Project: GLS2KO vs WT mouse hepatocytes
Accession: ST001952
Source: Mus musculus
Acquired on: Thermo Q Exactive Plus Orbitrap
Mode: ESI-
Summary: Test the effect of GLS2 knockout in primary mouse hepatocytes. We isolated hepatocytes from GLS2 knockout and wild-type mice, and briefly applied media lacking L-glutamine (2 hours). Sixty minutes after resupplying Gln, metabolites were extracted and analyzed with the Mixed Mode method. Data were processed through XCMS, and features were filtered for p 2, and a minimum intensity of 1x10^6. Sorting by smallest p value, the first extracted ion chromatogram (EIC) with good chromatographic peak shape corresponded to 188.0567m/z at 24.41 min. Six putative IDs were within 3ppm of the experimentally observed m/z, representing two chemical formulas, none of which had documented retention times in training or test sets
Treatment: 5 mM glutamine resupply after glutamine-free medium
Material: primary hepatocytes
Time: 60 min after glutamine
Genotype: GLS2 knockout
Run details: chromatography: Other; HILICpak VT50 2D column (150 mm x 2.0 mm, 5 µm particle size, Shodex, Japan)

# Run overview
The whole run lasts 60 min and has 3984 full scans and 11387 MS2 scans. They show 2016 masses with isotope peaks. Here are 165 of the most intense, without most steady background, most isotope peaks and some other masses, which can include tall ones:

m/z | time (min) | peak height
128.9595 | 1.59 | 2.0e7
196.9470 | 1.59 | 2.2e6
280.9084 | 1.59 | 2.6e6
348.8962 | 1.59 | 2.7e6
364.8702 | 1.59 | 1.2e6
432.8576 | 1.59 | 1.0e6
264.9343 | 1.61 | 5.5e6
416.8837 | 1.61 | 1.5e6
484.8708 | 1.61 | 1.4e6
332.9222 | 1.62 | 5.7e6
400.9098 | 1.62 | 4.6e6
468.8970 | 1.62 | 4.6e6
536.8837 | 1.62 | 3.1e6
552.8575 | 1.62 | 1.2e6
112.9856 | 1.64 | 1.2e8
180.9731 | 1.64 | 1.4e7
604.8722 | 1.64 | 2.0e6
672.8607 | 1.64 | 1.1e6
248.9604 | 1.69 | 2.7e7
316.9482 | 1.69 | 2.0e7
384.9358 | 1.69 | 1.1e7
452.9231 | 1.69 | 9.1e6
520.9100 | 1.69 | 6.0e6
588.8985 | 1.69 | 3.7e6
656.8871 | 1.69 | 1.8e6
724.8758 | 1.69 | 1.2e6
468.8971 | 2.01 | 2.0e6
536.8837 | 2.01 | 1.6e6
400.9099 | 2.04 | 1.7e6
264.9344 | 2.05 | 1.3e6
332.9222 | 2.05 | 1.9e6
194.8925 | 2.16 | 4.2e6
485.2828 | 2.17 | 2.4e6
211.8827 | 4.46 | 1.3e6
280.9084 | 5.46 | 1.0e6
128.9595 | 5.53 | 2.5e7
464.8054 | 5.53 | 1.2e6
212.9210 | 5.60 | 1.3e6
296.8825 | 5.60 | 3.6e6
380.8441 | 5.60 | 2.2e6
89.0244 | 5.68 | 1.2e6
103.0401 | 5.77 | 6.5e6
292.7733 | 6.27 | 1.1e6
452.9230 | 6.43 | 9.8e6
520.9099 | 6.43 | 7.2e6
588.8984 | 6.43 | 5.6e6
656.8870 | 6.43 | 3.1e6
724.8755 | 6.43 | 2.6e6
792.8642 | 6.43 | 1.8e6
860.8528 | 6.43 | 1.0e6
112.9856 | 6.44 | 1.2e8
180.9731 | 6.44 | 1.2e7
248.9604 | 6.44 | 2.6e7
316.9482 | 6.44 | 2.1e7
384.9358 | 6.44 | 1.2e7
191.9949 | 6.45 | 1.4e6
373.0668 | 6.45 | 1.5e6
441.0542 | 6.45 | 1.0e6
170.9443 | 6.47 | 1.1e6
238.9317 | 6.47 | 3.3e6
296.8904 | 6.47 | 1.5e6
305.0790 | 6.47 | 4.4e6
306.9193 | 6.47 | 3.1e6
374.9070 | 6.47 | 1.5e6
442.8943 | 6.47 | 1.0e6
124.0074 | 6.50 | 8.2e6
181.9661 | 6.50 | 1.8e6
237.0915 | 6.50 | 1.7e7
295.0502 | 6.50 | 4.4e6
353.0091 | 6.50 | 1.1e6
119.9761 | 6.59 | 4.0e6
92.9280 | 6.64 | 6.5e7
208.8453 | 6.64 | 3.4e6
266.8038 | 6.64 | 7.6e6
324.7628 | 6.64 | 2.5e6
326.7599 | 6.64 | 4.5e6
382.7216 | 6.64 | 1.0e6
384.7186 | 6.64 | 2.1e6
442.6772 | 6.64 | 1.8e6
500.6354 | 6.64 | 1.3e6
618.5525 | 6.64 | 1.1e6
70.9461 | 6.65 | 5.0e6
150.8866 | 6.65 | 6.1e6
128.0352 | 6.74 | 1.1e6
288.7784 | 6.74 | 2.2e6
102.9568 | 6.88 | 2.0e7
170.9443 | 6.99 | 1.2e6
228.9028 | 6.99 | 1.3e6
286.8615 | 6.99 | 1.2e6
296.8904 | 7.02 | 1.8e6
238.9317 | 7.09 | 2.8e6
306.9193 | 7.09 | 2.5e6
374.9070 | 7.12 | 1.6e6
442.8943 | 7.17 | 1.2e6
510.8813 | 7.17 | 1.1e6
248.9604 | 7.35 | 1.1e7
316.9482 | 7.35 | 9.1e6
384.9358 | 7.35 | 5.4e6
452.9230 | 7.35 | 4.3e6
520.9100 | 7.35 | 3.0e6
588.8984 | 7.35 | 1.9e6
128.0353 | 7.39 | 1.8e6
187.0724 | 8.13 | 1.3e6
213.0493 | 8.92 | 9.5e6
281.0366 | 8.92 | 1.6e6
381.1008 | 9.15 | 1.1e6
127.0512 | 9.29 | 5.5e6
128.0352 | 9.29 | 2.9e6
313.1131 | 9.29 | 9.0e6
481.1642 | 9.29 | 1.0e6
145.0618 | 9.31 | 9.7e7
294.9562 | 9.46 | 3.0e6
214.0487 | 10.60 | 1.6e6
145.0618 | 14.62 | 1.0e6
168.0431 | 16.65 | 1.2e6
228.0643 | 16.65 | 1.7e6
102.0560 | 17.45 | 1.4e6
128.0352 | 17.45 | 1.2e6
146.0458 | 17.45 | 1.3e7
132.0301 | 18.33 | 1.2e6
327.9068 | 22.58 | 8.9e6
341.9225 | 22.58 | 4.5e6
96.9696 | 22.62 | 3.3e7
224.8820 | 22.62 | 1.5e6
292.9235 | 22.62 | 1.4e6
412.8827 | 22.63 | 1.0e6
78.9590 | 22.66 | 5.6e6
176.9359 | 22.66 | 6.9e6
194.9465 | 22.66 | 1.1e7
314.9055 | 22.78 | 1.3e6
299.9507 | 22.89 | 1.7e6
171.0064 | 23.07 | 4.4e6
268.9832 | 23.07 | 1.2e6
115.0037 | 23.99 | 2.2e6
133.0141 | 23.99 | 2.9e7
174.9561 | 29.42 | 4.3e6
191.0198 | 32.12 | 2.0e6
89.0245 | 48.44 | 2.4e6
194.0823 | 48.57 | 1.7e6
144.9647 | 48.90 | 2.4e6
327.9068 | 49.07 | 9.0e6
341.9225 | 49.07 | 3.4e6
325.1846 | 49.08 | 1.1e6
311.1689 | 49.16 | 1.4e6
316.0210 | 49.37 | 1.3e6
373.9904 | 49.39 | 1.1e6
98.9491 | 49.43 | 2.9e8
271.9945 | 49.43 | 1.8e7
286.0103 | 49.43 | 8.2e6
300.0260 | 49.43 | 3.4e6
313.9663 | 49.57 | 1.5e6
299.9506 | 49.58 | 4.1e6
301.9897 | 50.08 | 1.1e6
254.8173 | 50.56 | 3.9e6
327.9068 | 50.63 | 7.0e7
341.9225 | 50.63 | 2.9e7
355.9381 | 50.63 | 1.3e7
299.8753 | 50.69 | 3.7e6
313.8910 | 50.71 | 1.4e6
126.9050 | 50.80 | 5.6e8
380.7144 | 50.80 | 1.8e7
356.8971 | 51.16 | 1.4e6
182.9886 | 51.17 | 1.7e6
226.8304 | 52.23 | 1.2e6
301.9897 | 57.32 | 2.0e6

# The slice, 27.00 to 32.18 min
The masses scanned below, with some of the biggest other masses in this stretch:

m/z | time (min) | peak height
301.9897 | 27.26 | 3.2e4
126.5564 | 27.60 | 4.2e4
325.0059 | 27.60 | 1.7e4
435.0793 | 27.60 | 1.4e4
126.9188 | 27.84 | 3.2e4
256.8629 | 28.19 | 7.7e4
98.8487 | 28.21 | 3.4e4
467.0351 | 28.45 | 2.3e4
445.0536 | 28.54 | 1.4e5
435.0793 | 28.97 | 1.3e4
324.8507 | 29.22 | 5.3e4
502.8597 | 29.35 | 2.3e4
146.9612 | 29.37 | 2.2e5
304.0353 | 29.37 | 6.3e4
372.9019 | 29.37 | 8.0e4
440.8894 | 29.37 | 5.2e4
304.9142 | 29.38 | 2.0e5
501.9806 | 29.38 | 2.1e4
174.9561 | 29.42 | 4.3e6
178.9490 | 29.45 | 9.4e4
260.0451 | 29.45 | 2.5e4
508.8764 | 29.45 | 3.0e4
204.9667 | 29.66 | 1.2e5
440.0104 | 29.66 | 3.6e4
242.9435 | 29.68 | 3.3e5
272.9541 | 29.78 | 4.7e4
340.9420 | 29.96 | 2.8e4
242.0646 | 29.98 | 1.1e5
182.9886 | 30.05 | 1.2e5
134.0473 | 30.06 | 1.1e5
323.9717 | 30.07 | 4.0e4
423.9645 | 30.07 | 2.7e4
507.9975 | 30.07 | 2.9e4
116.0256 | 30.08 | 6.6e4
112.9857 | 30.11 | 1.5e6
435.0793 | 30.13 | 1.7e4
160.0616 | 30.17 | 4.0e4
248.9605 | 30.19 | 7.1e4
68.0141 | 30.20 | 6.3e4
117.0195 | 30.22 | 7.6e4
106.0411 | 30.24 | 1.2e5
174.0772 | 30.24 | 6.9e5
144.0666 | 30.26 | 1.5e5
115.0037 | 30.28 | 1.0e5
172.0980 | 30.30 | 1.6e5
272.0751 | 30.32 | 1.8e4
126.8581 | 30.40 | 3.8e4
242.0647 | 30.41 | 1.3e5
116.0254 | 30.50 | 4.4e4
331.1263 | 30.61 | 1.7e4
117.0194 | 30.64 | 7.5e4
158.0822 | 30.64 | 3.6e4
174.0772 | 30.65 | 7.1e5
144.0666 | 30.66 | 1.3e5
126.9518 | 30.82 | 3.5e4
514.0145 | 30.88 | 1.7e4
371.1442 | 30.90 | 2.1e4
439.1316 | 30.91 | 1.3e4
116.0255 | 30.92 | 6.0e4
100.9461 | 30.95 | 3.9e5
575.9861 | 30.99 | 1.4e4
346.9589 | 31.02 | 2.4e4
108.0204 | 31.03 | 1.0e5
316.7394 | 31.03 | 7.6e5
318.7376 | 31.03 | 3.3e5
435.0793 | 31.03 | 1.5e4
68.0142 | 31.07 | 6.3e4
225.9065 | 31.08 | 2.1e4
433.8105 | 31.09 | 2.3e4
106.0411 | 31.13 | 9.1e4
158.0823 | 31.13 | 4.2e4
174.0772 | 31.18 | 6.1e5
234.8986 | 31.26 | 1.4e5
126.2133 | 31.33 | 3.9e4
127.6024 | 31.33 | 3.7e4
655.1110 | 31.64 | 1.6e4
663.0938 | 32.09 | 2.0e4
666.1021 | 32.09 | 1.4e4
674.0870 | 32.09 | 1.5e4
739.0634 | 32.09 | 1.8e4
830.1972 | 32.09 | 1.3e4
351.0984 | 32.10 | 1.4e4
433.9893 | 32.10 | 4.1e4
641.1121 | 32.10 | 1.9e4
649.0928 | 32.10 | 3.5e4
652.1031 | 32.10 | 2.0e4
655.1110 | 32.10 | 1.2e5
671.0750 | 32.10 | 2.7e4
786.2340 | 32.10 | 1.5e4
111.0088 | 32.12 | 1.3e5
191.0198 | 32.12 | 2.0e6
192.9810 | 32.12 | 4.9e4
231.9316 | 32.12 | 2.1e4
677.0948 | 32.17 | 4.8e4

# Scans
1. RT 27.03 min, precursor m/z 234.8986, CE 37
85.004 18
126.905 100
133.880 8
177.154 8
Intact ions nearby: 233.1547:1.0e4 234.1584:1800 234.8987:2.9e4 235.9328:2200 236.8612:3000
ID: Reads as inorganic or metal-containing ion. Confidence 0.65.

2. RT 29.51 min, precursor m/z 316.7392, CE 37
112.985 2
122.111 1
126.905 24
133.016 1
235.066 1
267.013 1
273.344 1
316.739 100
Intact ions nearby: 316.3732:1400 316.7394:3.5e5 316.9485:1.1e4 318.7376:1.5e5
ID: Reads as inorganic or metal-containing ion. A better scan would help confirm this. Confidence 0.78.

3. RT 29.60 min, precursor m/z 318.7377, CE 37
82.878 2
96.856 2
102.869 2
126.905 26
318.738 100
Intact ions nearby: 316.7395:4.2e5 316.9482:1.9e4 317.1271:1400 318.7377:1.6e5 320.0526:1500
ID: Reads as inorganic or metal-containing ion. Confidence 0.65.

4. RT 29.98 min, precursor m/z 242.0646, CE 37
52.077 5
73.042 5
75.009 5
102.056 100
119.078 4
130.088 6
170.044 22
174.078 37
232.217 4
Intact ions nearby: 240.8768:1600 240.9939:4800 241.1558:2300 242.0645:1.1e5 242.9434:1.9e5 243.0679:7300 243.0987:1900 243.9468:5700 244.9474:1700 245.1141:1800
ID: C8H13NNaO6-; most likely C7H13NO4 as [M-H+HCOONa]-. No structure assigned. Confidence 0.92. Likely class: Carboxylic acids and derivatives. Another ion of the same compound would help confirm this.
Peak assignments:
75.009 = C2H3O3- (loss of C6H10NNaO3)
102.056 = C4H8NO2- (loss of C4H5NaO4)
130.088 = C6H12NO2- (loss of C2HNaO4)
170.044 = C5H9NNaO4- (loss of C3H4O2)
174.078 = C7H12NO4- (loss of CHNaO2)

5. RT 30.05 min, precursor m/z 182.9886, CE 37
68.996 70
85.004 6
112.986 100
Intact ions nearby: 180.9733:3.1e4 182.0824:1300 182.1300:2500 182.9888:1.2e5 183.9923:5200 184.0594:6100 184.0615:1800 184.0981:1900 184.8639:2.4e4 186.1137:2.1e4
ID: Composition C3HF6O2-; not identified further. Confidence 0.92.
Peak assignments:
68.996 = CF3- (loss of C2HF3O2)
112.986 = C2F3O2- (loss of CHF3)

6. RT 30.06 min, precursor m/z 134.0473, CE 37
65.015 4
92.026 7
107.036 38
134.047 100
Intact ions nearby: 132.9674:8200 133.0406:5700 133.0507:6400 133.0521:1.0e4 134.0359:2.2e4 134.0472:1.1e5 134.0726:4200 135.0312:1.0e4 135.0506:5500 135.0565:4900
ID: Adenine, Nc1nc[nH]c2ncnc1-2; C5H5N5, [M-H]-. No standard was run. Confidence 0.95.
Structure candidates for C5H5N5 [M-H]-, most likely first:
Adenine, Nc1nc[nH]c2ncnc1-2 95%
none of these 5%
Peak assignments:
65.015 = C3HN2- (loss of C2H3N3)
92.026 = C4H2N3- (loss of CH2N2)
107.036 = C4H3N4- (loss of HCN)
134.047 = C5H4N5- (precursor)

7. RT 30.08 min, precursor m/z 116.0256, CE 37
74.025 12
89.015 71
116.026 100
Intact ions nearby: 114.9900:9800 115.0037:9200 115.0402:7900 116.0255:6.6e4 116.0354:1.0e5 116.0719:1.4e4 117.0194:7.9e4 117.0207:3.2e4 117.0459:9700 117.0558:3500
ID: C6H2N3-; most likely C6H3N3 as [M-H]-. No structure assigned. Confidence 0.99.
Structure candidates for C6H3N3 [M-H]-, most likely first:
prop-1-ene-1,1,3-tricarbonitrile, N#CCC=C(C#N)C#N 11%
1H-pyrrole-3,4-dicarbonitrile, N#Cc1c[nH]cc1C#N 4%
1H-pyrrole-2,3-dicarbonitrile, N#Cc1cc[nH]c1C#N 3%
none of these 82%

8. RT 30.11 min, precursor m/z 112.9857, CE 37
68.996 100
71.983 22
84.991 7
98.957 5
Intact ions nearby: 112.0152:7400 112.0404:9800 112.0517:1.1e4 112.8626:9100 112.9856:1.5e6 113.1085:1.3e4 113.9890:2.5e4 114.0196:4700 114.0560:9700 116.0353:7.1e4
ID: Composition C2F3O2-; not identified further. May be an in-source fragment. Confidence 0.99.
Peak assignments:
68.996 = CF3- (loss of CO2)
84.991 = CF3O- (loss of CO)

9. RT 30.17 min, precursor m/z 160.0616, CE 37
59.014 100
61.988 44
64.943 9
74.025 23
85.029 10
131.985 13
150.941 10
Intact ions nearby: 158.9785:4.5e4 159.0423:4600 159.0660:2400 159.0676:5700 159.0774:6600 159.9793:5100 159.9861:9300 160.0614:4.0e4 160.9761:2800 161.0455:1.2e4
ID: Composition C6H10NO4-; not identified further. Confidence 1.00.
Peak assignments:
59.014 = C2H3O2- (loss of C4H7NO2)
74.025 = C2H4NO2- (loss of C4H6O2)
85.029 = C4H5O2- (loss of C2H5NO2)

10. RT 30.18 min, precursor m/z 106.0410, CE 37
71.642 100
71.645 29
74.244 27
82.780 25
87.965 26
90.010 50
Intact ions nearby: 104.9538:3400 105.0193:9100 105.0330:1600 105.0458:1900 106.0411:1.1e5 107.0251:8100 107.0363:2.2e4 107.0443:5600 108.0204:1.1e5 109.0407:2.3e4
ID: Composition C5H4N3-; not identified further. A better scan would help confirm this. Some main peaks are unassigned, so the spectrum may be mixed.

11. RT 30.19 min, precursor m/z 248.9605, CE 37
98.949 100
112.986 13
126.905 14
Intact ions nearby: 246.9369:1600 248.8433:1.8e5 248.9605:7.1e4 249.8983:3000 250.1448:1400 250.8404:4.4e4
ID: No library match. Ranked ion formulas (unconfirmed): C8H3ClFO6-, score 0.99. The spectrum may be mixed.

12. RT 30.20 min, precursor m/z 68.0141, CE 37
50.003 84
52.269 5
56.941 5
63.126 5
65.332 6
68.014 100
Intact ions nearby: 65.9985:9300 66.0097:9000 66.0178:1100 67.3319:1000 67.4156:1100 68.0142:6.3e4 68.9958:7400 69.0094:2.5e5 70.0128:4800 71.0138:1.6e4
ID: C3H2NO-; most likely C3H3NO as [M-H]-. No structure assigned. Confidence 0.88.
Peak assignments:
50.003 = C3N- (loss of H2O)
68.014 = C3H2NO- (precursor)

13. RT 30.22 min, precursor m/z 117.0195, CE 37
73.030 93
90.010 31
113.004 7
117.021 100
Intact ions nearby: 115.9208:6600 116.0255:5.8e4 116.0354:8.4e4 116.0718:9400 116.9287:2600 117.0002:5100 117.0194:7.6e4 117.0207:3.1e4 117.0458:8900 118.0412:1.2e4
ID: Composition C4H5O4-; not identified further. Confidence 1.00.
Peak assignments:
73.030 = C3H5O2- (loss of CO2)

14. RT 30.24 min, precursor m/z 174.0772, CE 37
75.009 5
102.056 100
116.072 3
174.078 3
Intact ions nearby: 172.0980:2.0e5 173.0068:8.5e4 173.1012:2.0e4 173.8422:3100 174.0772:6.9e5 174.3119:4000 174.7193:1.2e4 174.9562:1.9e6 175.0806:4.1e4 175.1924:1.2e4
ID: C7H12NO4-; most likely C7H13NO4 as [M-H]-. No structure assigned. Confidence 0.98. Likely class: Carboxylic acids and derivatives.
Peak assignments:
75.009 = C2H3O3- (loss of C5H9NO)
102.056 = C4H8NO2- (loss of C3H4O2)
174.078 = C7H12NO4- (precursor)

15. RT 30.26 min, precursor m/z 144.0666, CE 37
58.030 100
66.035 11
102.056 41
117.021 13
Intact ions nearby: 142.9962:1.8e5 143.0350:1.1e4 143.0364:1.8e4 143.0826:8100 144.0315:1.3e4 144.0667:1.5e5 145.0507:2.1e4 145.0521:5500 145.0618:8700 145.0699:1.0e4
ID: C6H10NO3-; most likely C6H11NO3 as [M-H]-. No structure assigned. Confidence 1.00. Likely class: Carboxylic acids and derivatives.
Structure candidates for C6H11NO3 [M-H]-, most likely first:
4-acetamidobutanoate, CC(=O)NCCCC(=O)O 31%
3-acetamidobutanoic acid, CC(=O)NC(C)CC(=O)O 12%
2-acetamidobutanoic acid, CCC(NC(C)=O)C(=O)O 6%
none of these 51%
Peak assignments:
58.030 = C2H4NO- (loss of C4H6O2)
66.035 = C4H4N- (loss of C2H6O3)
102.056 = C4H8NO2- (loss of C2H2O)

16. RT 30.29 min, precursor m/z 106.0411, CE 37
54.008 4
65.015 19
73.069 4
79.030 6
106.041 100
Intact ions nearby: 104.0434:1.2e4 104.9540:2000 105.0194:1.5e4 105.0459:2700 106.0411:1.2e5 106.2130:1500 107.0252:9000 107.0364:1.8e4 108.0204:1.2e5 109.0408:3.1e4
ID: Composition C5H4N3-; not identified further. Confidence 0.99.
Peak assignments:
65.015 = C3HN2- (loss of C2H3N)
79.030 = C4H3N2- (loss of HCN)
106.041 = C5H4N3- (precursor)

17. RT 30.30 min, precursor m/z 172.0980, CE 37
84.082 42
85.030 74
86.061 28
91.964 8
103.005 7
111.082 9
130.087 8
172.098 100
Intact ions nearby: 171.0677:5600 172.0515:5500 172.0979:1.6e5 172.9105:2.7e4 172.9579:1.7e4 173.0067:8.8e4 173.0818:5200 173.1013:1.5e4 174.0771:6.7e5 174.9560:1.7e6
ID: Composition C8H14NO3-; not identified further. Confidence 1.00.
Peak assignments:
84.082 = C5H10N- (loss of C3H4O3)
85.030 = C4H5O2- (loss of C4H9NO)
86.061 = C4H8NO- (loss of C4H6O2)
111.082 = C7H11O- (loss of CH3NO2)
130.087 = C6H12NO2- (loss of C2H2O)
172.098 = C8H14NO3- (precursor)

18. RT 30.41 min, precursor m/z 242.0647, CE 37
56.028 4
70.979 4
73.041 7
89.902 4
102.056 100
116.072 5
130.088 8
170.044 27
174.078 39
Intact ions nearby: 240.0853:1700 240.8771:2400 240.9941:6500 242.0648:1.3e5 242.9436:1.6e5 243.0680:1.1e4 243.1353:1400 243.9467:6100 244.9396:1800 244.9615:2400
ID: C8H13NNaO6-; most likely C7H13NO4 as [M-H+HCOONa]-. No structure assigned. Confidence 0.92. Likely class: Carboxylic acids and derivatives. Another ion of the same compound would help confirm this.
Peak assignments:
102.056 = C4H8NO2- (loss of C4H5NaO4)
116.072 = C5H10NO2- (loss of C3H3NaO4)
130.088 = C6H12NO2- (loss of C2HNaO4)
170.044 = C5H9NNaO4- (loss of C3H4O2)
174.078 = C7H12NO4- (loss of CHNaO2)

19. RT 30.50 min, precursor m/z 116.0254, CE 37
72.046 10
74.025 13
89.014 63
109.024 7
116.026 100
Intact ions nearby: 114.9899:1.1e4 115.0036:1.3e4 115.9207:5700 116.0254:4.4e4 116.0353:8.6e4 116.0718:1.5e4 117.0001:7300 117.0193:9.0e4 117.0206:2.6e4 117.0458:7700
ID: C6H2N3-; most likely C6H3N3 as [M-H]-. No structure assigned. Confidence 0.90.

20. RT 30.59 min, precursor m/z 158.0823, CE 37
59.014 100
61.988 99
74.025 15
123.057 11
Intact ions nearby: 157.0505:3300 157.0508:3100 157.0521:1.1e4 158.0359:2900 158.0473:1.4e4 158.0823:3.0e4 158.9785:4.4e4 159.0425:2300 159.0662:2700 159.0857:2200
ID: Composition C7H12NO3-; not identified further. Confidence 1.00.
Peak assignments:
59.014 = C2H3O2- (loss of C5H9NO)
74.025 = C2H4NO2- (loss of C5H8O)

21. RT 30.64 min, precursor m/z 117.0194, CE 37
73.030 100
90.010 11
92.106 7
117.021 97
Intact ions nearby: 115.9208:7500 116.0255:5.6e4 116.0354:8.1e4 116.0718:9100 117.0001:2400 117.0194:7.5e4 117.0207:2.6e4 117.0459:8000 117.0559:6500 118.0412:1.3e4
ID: Composition C4H5O4-; not identified further. Confidence 1.00.
Peak assignments:
73.030 = C3H5O2- (loss of CO2)
117.021 = C4H5O4- (precursor)

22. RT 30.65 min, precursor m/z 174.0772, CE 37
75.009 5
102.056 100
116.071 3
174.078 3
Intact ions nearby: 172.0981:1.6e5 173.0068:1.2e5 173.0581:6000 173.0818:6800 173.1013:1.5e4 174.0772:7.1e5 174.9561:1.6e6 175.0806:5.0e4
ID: C7H12NO4-; most likely C7H13NO4 as [M-H]-. No structure assigned. Confidence 0.98. Likely class: Carboxylic acids and derivatives.
Peak assignments:
75.009 = C2H3O3- (loss of C5H9NO)
102.056 = C4H8NO2- (loss of C3H4O2)
174.078 = C7H12NO4- (precursor)

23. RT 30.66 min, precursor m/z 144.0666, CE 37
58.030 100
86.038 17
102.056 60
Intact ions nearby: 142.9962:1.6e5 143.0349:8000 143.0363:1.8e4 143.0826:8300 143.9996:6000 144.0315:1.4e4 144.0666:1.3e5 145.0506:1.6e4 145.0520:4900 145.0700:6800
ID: C6H10NO3-; most likely C6H11NO3 as [M-H]-. No structure assigned. Confidence 0.95.
Structure candidates for C6H11NO3 [M-H]-, most likely first:
4-acetamidobutanoate, CC(=O)NCCCC(=O)O 42%
2-acetamidobutanoic acid, CCC(NC(C)=O)C(=O)O 17%
none of these 41%
Peak assignments:
58.030 = C2H4NO- (loss of C4H6O2)
102.056 = C4H8NO2- (loss of C2H2O)

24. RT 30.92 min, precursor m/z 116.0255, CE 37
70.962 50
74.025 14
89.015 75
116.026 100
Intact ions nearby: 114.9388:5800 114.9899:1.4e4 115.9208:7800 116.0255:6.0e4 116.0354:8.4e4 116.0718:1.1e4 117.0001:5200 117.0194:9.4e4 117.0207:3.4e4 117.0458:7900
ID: C6H2N3-; most likely C6H3N3 as [M-H]-. No structure assigned. Confidence 0.87. The spectrum may be mixed.

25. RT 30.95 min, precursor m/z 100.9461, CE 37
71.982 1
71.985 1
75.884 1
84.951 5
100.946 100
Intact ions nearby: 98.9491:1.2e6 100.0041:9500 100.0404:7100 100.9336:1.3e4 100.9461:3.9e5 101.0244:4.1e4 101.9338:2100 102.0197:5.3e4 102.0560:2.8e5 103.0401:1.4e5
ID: Reads as inorganic or metal-containing ion. Confidence 0.65.

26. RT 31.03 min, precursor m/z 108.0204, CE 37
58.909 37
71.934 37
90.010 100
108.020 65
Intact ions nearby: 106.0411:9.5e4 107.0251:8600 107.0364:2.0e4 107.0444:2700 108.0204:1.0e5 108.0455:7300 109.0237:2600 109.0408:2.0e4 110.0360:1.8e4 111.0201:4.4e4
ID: C4H2N3O-; most likely C4H3N3O as [M-H]-. No structure assigned. Confidence 0.72.
Peak assignments:
90.010 = C4N3- (loss of H2O)
108.020 = C4H2N3O- (precursor)

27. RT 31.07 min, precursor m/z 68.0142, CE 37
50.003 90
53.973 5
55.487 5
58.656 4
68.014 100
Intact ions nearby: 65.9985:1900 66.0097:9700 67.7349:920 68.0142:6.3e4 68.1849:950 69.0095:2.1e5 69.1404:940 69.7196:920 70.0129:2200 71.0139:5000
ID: C3H2NO-; most likely C3H3NO as [M-H]-. No structure assigned. Confidence 0.92.
Peak assignments:
50.003 = C3N- (loss of H2O)
68.014 = C3H2NO- (precursor)

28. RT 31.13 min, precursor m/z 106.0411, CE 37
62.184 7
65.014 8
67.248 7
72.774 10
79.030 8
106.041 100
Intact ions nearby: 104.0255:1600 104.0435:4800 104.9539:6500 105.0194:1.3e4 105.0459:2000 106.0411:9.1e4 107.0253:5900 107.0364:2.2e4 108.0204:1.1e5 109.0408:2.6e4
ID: Composition C5H4N3-; not identified further.

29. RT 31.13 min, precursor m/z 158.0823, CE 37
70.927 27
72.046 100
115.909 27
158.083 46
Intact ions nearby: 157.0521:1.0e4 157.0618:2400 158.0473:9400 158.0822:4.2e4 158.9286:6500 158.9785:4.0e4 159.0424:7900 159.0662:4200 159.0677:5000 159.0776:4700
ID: C7H12NO3-; most likely C7H13NO3 as [M-H]-. No structure assigned. Confidence 0.77.
Peak assignments:
72.046 = C3H6NO- (loss of C4H6O2)
158.083 = C7H12NO3- (precursor)

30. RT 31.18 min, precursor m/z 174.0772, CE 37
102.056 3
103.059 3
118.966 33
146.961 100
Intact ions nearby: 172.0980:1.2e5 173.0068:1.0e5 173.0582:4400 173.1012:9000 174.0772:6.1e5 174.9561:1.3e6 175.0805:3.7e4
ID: Tentative composition C7H12NO4-. Some main peaks are unassigned, so the spectrum may be mixed.

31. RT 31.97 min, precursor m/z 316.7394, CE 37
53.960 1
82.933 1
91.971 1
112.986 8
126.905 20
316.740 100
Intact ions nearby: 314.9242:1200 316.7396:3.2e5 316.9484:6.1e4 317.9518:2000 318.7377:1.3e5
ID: Reads as inorganic or metal-containing ion. Confidence 0.65.

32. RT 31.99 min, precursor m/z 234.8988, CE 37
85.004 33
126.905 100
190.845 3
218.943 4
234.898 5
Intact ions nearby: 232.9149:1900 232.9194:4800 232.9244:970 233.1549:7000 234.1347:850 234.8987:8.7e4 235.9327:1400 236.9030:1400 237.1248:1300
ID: Reads as inorganic or metal-containing ion. Confidence 0.65.

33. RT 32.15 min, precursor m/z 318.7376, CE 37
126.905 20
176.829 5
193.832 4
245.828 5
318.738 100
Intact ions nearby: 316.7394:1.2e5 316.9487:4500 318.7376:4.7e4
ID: Reads as inorganic or metal-containing ion. Confidence 0.65.

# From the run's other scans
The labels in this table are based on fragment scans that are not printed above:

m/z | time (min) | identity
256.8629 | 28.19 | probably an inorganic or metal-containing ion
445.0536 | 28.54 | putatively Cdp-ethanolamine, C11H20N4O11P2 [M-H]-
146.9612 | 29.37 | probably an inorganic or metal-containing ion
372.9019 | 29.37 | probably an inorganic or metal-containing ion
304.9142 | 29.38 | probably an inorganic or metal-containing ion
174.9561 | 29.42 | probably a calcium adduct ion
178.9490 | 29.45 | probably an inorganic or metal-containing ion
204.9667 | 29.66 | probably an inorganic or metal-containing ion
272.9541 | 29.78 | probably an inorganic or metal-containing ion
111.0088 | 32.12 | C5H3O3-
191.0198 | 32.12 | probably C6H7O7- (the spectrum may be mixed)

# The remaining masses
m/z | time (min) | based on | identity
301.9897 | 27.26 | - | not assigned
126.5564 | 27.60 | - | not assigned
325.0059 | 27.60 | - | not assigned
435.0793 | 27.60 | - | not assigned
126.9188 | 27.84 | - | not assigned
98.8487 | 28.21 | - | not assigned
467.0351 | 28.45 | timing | probably [M+Na-2H]- of the molecule that gives 445.0536 (putatively Cdp-ethanolamine)
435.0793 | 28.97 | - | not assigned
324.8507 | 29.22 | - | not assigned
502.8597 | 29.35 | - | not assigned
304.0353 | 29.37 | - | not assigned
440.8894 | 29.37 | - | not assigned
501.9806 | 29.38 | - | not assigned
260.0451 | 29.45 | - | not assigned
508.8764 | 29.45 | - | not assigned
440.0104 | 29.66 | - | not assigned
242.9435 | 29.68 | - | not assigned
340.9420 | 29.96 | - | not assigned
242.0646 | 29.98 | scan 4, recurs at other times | probably C7H13NO4 [M-H+HCOONa]- (perhaps background, or a peak's tail)
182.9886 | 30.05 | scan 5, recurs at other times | C3HF6O2- (perhaps background, or a peak's tail)
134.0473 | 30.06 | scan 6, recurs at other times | Adenine, C5H5N5 [M-H]- (perhaps background, or a peak's tail)
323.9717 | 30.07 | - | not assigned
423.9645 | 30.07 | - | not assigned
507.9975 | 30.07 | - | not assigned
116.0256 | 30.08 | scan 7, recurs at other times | probably C6H3N3 [M-H]- (perhaps background, or a peak's tail)
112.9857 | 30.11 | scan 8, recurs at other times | C2F3O2- (perhaps background, or a peak's tail)
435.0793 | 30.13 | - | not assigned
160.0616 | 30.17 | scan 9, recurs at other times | C6H10NO4- (perhaps background, or a peak's tail)
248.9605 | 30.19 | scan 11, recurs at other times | not assigned (perhaps background, or a peak's tail)
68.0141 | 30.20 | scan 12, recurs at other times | probably C3H3NO [M-H]- (perhaps background, or a peak's tail)
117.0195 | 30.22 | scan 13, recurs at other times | C4H5O4- (perhaps background, or a peak's tail)
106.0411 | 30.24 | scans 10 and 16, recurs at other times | probably C5H4N3- (the spectrum may be mixed) (perhaps background, or a peak's tail)
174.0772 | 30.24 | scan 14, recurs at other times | probably C7H13NO4 [M-H]- (perhaps background, or a peak's tail)
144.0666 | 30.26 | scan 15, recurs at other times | probably C6H11NO3 [M-H]- (perhaps background, or a peak's tail)
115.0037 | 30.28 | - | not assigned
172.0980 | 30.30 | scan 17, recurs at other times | C8H14NO3- (perhaps background, or a peak's tail)
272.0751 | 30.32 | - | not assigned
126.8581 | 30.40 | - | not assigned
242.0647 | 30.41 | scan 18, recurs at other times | probably C7H13NO4 [M-H+HCOONa]- (perhaps background, or a peak's tail)
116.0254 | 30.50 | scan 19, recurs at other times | probably C6H3N3 [M-H]- (perhaps background, or a peak's tail)
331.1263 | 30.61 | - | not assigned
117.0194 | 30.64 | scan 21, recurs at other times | C4H5O4- (perhaps background, or a peak's tail)
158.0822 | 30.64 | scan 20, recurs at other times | C7H12NO3- (perhaps background, or a peak's tail)
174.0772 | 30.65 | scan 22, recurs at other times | probably C7H13NO4 [M-H]- (perhaps background, or a peak's tail)
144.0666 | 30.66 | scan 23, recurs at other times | probably C6H11NO3 [M-H]- (perhaps background, or a peak's tail)
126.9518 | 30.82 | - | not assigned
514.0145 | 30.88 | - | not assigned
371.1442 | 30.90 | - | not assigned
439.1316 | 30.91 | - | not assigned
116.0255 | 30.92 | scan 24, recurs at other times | probably C6H3N3 [M-H]- (the spectrum may be mixed) (perhaps background, or a peak's tail)
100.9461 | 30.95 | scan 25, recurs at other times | probably an inorganic or metal-containing ion (perhaps background, or a peak's tail)
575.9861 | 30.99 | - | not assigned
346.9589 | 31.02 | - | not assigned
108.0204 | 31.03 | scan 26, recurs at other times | probably C4H3N3O [M-H]- (perhaps background, or a peak's tail)
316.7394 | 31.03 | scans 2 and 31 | probably an inorganic or metal-containing ion
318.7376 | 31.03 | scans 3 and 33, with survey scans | probably an isotope peak of 316.7394
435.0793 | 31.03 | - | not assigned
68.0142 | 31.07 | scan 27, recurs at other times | probably C3H3NO [M-H]- (perhaps background, or a peak's tail)
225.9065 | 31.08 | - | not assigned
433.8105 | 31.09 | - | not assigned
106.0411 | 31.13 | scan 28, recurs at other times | probably C5H4N3- (perhaps background, or a peak's tail)
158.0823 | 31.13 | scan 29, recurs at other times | probably C7H13NO3 [M-H]- (perhaps background, or a peak's tail)
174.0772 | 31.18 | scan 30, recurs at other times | tentatively C7H12NO4- (the spectrum may be mixed) (perhaps background, or a peak's tail)
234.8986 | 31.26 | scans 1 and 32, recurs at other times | probably an inorganic or metal-containing ion (perhaps background, or a peak's tail)
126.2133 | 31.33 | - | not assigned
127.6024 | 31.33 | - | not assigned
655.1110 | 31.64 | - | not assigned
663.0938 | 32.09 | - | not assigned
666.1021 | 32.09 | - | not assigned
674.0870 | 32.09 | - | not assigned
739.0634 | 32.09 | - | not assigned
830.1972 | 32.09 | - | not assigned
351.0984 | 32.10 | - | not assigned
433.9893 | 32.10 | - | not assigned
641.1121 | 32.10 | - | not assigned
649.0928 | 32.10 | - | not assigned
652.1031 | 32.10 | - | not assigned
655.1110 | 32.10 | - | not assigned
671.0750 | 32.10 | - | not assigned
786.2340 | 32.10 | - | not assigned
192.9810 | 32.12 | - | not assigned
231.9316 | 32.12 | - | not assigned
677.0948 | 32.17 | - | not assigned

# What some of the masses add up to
- At 28.54 min, 2 masses probably come from one molecule, putatively Cdp-ethanolamine (C11H20N4O11P2): 445.0536 [M-H]- and 467.0351 [M+Na-2H]-.